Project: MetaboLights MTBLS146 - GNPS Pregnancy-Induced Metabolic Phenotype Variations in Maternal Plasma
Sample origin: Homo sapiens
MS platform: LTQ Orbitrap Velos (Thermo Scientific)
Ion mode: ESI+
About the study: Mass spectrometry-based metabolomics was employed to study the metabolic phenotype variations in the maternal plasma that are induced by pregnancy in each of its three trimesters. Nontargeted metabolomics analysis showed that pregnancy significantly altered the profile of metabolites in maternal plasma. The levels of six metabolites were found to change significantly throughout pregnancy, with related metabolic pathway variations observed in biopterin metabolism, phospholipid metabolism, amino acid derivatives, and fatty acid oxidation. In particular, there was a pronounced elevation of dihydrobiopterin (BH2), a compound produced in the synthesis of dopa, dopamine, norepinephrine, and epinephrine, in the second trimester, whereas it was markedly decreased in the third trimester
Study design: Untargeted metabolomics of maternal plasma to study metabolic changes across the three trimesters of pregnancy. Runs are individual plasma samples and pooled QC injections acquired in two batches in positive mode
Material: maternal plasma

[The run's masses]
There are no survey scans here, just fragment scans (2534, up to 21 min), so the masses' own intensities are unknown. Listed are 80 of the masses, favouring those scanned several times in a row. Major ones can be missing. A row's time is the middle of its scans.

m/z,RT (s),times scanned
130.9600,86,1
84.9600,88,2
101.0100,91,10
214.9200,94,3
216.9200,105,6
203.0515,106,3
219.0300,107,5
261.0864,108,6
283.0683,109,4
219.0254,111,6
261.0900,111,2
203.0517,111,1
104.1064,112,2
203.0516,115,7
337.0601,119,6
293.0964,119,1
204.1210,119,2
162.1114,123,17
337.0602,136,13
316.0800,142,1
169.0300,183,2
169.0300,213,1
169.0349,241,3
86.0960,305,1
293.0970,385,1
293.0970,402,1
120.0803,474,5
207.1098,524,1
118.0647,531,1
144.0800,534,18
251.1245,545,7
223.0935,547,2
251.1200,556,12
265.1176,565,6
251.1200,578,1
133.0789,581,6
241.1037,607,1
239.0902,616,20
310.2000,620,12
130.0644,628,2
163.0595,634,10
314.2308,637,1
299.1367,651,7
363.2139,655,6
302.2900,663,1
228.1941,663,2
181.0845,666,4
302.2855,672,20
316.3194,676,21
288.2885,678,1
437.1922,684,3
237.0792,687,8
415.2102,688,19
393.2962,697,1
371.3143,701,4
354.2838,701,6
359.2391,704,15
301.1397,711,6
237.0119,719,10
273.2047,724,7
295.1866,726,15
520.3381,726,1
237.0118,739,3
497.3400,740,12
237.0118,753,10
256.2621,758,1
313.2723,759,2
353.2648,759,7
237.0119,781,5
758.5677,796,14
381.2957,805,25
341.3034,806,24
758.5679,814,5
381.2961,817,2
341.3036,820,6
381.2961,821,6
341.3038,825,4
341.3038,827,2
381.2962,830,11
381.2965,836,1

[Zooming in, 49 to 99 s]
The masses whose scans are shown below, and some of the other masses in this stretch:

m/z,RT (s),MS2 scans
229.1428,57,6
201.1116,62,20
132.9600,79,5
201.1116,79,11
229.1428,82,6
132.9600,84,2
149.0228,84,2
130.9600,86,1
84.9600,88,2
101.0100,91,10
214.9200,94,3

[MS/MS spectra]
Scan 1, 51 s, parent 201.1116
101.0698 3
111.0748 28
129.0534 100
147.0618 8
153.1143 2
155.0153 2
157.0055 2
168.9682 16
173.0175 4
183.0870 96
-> Tentative composition C10H17O4+. This scan alone may not settle the call. Some main peaks are unassigned, so the spectrum may be mixed.

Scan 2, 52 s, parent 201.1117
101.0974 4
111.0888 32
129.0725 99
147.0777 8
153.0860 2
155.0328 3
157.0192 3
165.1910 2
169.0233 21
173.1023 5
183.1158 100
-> Tentative composition C10H17O4+. This scan alone may not settle the call. Some main peaks are unassigned, so the spectrum may be mixed.

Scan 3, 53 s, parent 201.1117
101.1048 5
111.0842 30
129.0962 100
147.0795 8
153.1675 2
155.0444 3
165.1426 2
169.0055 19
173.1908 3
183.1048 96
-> Tentative composition C10H17O4+. This scan alone may not settle the call. Some main peaks are unassigned, so the spectrum may be mixed.

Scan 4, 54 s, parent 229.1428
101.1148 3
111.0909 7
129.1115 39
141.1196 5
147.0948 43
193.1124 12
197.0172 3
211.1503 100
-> Tentative composition C12H21O4+. This scan alone may not settle the call. Some main peaks are unassigned, so the spectrum may be mixed.

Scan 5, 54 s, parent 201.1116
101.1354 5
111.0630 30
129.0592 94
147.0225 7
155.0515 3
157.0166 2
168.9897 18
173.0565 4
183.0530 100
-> Tentative composition C10H17O4+. This scan alone may not settle the call. Some main peaks are unassigned, so the spectrum may be mixed.

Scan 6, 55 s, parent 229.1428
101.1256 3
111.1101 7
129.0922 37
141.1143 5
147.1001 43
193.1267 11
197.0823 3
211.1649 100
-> Tentative composition C12H21O4+. This scan alone may not settle the call. Some main peaks are unassigned, so the spectrum may be mixed.

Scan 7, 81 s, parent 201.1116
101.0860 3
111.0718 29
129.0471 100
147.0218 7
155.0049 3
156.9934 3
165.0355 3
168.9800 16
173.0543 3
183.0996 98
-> Tentative composition C10H17O4+. This scan alone may not settle the call. Some main peaks are unassigned, so the spectrum may be mixed.

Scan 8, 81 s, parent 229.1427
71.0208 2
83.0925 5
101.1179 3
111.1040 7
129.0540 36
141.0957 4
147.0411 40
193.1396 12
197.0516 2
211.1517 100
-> Tentative composition C12H21O4+. This scan alone may not settle the call. Some main peaks are unassigned, so the spectrum may be mixed.

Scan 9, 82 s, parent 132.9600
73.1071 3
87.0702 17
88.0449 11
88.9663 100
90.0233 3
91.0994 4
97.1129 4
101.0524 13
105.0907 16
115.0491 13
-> Reads as inorganic or metal-containing ion. This scan alone may not settle the call. Estimated probability 0.78.

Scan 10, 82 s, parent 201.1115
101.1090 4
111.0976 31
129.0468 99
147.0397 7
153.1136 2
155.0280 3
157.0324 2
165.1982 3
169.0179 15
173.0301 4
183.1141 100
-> Tentative composition C10H17O4+. This scan alone may not settle the call. Some main peaks are unassigned, so the spectrum may be mixed.

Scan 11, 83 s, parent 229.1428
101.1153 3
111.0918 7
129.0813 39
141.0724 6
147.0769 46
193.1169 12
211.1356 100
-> C12H21O4+; most likely C12H20O4 as [M+H]+. No structure assigned.

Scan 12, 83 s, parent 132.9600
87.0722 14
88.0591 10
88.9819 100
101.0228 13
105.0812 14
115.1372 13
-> Reads as inorganic or metal-containing ion. This scan alone may not settle the call. Estimated probability 0.78.

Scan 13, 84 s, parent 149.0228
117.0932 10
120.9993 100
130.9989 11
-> Tentative composition C8H5O3+. This scan alone may not settle the call. Some main peaks are unassigned, so the spectrum may be mixed.

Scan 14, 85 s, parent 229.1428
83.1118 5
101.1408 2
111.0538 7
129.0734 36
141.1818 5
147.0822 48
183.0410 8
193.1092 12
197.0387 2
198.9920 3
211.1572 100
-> Tentative composition C12H21O4+. This scan alone may not settle the call. Some main peaks are unassigned, so the spectrum may be mixed.

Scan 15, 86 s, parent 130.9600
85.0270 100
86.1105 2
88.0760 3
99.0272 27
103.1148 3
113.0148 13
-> Reads as inorganic or metal-containing ion. This scan alone may not settle the call. Estimated probability 0.78.

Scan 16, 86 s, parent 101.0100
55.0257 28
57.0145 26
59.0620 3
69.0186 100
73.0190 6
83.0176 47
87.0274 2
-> Reads as inorganic or metal-containing ion. This scan alone may not settle the call. Estimated probability 0.78.

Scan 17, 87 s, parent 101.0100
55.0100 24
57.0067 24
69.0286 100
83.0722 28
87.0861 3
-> Reads as inorganic or metal-containing ion. This scan alone may not settle the call. Estimated probability 0.69.

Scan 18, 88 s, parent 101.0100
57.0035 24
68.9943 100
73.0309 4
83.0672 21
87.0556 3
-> Reads as inorganic or metal-containing ion. This scan alone may not settle the call. Estimated probability 0.78.

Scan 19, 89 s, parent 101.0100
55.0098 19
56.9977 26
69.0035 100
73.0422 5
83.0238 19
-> Reads as inorganic or metal-containing ion. This scan alone may not settle the call. Estimated probability 0.78.

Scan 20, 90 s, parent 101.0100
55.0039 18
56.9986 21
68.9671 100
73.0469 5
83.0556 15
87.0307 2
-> Reads as inorganic or metal-containing ion. This scan alone may not settle the call. Estimated probability 0.78.

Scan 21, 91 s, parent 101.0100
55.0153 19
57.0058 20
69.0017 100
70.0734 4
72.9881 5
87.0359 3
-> Reads as inorganic or metal-containing ion. This scan alone may not settle the call. Estimated probability 0.75.

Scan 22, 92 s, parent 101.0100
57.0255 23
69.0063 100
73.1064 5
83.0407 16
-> Reads as inorganic or metal-containing ion. This scan alone may not settle the call. Estimated probability 0.78.

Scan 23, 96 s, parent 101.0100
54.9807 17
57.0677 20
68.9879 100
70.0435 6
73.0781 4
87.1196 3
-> Reads as inorganic or metal-containing ion. This scan alone may not settle the call. Estimated probability 0.78.

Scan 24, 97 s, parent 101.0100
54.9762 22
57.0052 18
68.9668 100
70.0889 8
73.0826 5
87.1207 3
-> Reads as inorganic or metal-containing ion. This scan alone may not settle the call. Estimated probability 0.78.

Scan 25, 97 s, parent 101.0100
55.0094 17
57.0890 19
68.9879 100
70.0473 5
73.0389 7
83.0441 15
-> Reads as inorganic or metal-containing ion. This scan alone may not settle the call. Estimated probability 0.78.

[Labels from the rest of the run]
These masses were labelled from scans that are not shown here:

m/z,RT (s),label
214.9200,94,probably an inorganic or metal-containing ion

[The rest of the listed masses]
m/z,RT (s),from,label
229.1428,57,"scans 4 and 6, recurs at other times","tentatively C12H21O4+ (the spectrum may be mixed) (perhaps background, or a peak's tail)"
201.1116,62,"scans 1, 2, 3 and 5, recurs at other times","tentatively C10H17O4+ (the spectrum may be mixed) (perhaps background, or a peak's tail)"
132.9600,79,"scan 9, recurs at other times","probably an inorganic or metal-containing ion (perhaps background, or a peak's tail)"
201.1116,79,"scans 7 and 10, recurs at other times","tentatively C10H17O4+ (the spectrum may be mixed) (perhaps background, or a peak's tail)"
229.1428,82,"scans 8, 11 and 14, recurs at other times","probably C12H20O4 [M+H]+ (perhaps background, or a peak's tail)"
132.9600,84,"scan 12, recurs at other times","probably an inorganic or metal-containing ion (perhaps background, or a peak's tail)"
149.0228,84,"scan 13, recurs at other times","tentatively C8H5O3+ (the spectrum may be mixed) (perhaps background, or a peak's tail)"
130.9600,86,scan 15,probably an inorganic or metal-containing ion
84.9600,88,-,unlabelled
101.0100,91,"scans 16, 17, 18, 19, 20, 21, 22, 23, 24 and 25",probably an inorganic or metal-containing ion